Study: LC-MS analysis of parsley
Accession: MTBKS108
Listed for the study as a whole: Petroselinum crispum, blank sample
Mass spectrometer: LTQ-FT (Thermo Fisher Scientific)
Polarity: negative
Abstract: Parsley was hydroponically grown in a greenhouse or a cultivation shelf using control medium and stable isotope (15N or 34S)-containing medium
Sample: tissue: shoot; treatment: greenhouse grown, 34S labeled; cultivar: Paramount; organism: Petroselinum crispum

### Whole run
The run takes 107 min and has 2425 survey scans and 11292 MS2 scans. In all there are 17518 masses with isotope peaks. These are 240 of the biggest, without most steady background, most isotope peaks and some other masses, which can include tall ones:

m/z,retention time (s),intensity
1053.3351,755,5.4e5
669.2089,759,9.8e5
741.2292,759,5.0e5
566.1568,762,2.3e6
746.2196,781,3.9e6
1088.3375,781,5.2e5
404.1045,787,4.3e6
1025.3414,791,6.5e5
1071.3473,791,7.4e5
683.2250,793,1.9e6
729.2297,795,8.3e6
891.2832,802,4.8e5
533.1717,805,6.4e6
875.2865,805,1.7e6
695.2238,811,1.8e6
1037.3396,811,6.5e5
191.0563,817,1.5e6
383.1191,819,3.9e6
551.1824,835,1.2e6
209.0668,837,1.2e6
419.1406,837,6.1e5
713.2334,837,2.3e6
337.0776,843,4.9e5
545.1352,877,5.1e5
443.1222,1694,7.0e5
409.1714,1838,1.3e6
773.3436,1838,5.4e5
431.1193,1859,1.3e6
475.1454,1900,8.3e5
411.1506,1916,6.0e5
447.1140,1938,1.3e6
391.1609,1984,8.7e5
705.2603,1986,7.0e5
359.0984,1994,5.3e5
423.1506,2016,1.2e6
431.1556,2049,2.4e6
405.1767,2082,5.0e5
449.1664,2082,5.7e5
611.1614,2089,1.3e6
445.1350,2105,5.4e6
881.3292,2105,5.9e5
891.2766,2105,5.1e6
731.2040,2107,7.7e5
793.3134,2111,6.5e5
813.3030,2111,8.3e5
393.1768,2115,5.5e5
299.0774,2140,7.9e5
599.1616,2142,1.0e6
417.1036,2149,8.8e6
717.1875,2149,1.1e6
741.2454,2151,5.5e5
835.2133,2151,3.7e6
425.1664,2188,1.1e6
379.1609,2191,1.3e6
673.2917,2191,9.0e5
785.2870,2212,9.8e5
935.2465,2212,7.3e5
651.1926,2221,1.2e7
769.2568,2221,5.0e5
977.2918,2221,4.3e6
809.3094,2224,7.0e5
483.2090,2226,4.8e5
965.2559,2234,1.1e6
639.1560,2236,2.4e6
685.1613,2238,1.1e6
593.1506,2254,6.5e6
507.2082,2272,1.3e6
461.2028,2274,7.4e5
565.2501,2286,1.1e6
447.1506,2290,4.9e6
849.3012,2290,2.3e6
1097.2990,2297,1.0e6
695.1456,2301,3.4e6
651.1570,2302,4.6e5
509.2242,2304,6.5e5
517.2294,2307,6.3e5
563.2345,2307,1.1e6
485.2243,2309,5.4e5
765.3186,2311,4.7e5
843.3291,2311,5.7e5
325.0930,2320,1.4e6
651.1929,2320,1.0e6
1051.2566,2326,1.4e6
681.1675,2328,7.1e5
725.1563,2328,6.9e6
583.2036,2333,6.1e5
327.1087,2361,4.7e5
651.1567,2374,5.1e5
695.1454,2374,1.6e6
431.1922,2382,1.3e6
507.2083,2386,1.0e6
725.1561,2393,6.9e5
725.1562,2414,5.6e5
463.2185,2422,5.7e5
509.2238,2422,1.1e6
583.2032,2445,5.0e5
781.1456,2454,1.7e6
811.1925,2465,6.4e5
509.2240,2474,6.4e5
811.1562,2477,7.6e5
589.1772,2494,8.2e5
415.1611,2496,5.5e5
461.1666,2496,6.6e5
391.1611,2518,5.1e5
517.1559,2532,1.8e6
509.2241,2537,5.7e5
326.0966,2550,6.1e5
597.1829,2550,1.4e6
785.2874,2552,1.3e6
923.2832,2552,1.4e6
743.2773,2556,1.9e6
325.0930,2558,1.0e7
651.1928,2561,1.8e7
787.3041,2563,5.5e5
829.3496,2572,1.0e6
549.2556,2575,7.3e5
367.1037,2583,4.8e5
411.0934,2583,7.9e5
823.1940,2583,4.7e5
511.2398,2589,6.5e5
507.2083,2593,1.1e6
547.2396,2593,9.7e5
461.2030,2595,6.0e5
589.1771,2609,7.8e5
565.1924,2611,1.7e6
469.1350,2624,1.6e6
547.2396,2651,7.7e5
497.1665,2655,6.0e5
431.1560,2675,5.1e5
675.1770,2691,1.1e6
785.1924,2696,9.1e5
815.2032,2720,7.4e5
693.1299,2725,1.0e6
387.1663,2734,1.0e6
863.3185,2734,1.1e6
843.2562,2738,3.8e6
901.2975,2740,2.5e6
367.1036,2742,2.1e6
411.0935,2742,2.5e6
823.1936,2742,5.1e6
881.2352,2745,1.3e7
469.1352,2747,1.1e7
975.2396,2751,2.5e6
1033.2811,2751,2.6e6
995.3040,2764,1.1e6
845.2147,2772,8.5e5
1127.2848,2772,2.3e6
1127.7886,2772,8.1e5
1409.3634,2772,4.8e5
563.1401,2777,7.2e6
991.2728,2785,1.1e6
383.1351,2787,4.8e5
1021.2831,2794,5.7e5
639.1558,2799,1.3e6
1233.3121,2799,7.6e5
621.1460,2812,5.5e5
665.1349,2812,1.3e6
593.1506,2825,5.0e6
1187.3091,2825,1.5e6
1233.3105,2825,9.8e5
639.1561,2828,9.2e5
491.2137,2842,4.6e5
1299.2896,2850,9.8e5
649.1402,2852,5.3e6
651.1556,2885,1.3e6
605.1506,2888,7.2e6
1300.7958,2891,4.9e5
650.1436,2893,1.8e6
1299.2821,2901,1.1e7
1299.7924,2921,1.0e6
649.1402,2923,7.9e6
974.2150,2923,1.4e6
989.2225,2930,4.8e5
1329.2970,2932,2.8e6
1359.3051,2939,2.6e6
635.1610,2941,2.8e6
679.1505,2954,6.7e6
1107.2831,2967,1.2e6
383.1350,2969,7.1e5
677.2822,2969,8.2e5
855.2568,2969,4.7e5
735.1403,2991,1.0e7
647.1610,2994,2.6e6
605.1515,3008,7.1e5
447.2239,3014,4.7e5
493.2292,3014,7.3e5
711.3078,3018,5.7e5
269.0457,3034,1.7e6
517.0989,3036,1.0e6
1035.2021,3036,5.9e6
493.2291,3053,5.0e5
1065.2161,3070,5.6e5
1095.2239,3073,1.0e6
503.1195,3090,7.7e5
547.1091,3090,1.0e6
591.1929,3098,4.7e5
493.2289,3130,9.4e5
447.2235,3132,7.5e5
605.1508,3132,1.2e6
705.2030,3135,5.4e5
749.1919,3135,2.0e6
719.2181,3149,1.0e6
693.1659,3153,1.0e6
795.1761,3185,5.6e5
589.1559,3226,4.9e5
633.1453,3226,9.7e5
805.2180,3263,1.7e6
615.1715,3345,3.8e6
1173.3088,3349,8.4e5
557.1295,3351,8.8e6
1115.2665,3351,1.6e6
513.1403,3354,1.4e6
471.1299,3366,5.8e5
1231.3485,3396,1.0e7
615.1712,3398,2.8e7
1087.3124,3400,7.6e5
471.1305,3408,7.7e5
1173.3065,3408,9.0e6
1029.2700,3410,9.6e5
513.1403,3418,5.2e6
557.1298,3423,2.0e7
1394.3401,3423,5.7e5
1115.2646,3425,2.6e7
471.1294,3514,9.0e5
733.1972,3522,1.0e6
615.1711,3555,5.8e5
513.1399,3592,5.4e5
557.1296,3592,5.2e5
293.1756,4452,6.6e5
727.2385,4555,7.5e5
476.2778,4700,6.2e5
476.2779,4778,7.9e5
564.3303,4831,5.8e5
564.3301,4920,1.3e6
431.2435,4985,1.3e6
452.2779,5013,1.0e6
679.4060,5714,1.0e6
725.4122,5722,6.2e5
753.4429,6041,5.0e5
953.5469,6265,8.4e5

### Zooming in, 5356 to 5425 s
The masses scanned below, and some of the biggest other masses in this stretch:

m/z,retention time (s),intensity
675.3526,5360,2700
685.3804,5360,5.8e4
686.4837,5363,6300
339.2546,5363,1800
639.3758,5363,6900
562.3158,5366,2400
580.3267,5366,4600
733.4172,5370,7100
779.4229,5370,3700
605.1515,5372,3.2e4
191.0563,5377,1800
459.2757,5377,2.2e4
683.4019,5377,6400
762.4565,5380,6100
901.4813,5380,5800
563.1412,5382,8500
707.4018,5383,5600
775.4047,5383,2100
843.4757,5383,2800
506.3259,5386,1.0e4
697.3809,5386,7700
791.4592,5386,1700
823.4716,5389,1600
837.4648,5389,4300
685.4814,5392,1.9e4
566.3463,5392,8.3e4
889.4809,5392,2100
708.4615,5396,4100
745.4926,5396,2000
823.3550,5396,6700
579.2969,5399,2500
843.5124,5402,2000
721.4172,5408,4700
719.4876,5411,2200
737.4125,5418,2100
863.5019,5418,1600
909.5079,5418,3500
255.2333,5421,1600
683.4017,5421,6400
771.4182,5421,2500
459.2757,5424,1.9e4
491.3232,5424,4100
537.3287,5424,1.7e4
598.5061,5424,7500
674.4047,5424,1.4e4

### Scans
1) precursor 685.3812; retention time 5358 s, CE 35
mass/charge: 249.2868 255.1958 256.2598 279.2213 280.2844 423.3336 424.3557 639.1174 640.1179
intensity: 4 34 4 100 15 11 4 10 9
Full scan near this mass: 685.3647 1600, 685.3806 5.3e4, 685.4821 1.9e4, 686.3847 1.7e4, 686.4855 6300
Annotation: Best ion formula, uncertain: C35H57O13-. This scan alone may not settle the call. Some main peaks are unassigned, so the spectrum may be mixed.

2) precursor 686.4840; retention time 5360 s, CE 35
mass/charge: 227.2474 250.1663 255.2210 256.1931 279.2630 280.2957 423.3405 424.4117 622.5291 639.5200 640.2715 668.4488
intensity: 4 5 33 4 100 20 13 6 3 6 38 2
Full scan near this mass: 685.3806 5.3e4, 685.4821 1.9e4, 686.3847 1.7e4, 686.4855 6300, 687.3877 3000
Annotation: Best ion formula, uncertain: C38H70O8P-. The selected precursor is its M+1 isotope peak. The spectrum may be mixed.

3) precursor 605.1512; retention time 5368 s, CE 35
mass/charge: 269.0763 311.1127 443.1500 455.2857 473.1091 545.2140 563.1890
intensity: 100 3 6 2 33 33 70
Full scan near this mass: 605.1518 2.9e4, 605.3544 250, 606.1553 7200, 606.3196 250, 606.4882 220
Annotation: Ion formula C28H29O15-; adduct and structure open. This scan alone may not settle the call. Some main peaks are unassigned, so the spectrum may be mixed.

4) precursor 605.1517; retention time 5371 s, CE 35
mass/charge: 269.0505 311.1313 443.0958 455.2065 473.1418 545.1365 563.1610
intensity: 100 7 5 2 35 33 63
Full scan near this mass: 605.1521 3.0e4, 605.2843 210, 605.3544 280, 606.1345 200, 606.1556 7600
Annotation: Ion formula C28H29O15-; adduct and structure open. This scan alone may not settle the call.

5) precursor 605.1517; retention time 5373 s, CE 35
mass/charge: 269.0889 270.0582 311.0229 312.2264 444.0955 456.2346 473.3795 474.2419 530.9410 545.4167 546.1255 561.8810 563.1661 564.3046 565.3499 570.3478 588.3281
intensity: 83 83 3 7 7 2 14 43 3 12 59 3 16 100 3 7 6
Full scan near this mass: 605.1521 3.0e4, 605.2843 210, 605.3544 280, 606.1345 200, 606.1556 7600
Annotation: Best ion formula, uncertain: C28H29O15-. Some main peaks are unassigned, so the spectrum may be mixed.

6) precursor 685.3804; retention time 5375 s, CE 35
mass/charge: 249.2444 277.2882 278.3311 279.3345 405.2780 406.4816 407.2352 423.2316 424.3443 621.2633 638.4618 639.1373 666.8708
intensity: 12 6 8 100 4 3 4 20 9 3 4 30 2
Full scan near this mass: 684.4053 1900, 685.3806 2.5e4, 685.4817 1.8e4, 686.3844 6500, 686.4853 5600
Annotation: Best ion formula, uncertain: C35H57O13-. This scan alone may not settle the call. Some main peaks are unassigned, so the spectrum may be mixed.

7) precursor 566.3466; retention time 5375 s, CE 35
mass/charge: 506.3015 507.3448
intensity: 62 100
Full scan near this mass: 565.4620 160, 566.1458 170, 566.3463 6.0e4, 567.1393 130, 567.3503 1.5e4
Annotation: Best ion formula, uncertain: C27H53NO9P-. (p = 0.64).
Fragment ions: m/z 507.3448 C26H52O7P-

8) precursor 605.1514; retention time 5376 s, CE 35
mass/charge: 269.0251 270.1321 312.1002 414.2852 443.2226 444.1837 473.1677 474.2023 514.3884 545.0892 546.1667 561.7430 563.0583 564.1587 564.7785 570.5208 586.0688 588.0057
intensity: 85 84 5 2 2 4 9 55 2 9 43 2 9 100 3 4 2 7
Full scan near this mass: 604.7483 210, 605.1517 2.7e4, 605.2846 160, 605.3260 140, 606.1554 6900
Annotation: Ion formula C28H29O15-; adduct and structure open. This scan alone may not settle the call. Some main peaks are unassigned, so the spectrum may be mixed.

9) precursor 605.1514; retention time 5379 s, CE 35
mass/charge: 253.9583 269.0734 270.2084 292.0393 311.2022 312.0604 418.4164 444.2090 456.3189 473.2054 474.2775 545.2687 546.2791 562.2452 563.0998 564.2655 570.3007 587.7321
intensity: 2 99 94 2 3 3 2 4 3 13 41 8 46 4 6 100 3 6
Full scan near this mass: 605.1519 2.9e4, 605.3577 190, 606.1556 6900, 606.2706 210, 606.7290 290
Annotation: Ion formula C28H29O15-; adduct and structure open. This scan alone may not settle the call. Some main peaks are unassigned, so the spectrum may be mixed.

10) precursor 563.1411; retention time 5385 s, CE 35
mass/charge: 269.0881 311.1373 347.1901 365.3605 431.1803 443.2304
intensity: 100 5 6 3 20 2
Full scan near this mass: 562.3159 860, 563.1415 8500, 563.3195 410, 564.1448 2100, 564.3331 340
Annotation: Ranked ion formulas (unconfirmed): C18H33N2O14P2-, score 0.37. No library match.

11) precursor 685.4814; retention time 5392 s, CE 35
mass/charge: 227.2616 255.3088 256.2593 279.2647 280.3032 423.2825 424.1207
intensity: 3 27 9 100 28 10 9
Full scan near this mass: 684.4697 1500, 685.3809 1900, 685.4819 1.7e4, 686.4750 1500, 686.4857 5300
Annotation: Best ion formula, uncertain: C38H70O8P-. This scan alone may not settle the call. Some main peaks are unassigned, so the spectrum may be mixed.

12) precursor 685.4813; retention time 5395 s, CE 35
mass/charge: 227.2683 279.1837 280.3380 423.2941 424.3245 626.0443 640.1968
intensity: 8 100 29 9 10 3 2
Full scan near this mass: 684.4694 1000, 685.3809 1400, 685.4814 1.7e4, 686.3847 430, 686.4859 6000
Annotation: Best ion formula, uncertain: C38H70O8P-. This scan alone may not settle the call.

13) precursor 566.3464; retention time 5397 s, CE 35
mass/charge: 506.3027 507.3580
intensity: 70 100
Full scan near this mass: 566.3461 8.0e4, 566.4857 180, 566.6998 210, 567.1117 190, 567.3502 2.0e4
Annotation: Best ion formula, uncertain: C27H53NO9P-.

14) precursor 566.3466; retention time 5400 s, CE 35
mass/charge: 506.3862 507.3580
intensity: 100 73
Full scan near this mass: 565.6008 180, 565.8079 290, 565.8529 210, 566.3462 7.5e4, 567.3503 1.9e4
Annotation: Ion formula C27H53NO9P-; adduct and structure open. This scan alone may not settle the call. Some main peaks are unassigned, so the spectrum may be mixed.

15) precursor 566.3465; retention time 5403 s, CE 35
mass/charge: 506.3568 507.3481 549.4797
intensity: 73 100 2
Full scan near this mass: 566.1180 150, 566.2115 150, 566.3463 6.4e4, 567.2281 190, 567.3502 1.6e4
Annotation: Ion formula C27H53NO9P-; adduct and structure open. This scan alone may not settle the call.

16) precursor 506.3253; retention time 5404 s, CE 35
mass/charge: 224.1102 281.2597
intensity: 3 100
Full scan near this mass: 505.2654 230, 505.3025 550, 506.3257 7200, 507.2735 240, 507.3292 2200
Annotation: Best ion formula, uncertain: C25H49NO7P-. This ion alone may not settle the call.

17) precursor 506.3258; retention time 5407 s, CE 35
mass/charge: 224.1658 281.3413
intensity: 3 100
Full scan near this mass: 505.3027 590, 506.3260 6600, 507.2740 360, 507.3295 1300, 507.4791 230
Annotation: Best ion formula, uncertain: C25H49NO7P-. This ion alone may not settle the call.

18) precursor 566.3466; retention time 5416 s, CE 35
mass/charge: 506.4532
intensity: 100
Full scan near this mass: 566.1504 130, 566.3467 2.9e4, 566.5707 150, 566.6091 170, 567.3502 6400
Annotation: Ion formula C27H53NO9P-; adduct and structure open. This scan alone may not settle the call. Some main peaks are unassigned, so the spectrum may be mixed.

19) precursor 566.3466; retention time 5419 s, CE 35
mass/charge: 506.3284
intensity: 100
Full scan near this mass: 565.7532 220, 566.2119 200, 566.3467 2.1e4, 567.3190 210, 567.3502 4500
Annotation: Ion formula C27H53NO9P-; adduct and structure open. This scan alone may not settle the call.

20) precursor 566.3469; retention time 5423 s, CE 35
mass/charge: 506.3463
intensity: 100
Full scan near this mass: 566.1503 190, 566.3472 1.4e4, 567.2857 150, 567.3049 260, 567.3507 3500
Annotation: Ion formula C27H53NO9P-; adduct and structure open. This scan alone may not settle the call.

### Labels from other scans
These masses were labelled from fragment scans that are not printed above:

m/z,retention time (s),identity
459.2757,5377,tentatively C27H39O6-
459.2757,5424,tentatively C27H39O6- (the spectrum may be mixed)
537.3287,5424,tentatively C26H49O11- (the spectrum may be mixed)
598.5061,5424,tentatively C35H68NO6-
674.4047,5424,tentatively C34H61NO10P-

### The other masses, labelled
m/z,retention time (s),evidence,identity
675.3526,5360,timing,probably [M+Cl]- of the molecule that gives 685.3804 (tentatively C34H56O11)
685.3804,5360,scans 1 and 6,"tentatively C35H57O13- (the spectrum may be mixed), which with 639.3758 and 675.3526 fits [M+HCOO]- of C34H56O11"
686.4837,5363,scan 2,perhaps an isotope peak of C38H70O8P-
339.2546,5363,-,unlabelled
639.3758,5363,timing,probably [M-H]- of the molecule that gives 685.3804 (tentatively C34H56O11)
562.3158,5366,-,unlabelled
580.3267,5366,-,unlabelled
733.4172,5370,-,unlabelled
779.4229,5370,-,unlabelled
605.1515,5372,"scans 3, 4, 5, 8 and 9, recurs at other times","probably C28H29O15- (the spectrum may be mixed) (perhaps background, or a peak's tail)"
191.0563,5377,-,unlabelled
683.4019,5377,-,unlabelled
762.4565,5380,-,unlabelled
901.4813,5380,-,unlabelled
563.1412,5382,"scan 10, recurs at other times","unlabelled (perhaps background, or a peak's tail)"
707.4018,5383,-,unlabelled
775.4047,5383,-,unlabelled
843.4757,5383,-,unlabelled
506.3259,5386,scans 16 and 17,tentatively C25H49NO7P-
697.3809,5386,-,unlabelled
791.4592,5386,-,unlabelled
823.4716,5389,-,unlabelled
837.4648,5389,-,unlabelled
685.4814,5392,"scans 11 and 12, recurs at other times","tentatively C38H70O8P- (the spectrum may be mixed) (perhaps background, or a peak's tail)"
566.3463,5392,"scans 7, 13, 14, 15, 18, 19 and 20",tentatively C27H53NO9P-
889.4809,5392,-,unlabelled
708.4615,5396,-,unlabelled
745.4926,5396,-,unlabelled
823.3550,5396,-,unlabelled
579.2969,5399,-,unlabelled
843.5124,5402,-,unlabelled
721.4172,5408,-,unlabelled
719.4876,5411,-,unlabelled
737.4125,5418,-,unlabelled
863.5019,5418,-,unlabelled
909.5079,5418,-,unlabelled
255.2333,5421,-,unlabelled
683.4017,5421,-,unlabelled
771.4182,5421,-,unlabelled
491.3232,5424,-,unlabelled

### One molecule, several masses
- At 5360 s, 3 masses probably come from one molecule, C34H56O11: 685.3804 [M+HCOO]-, 639.3758 [M-H]- and 675.3526 [M+Cl]-.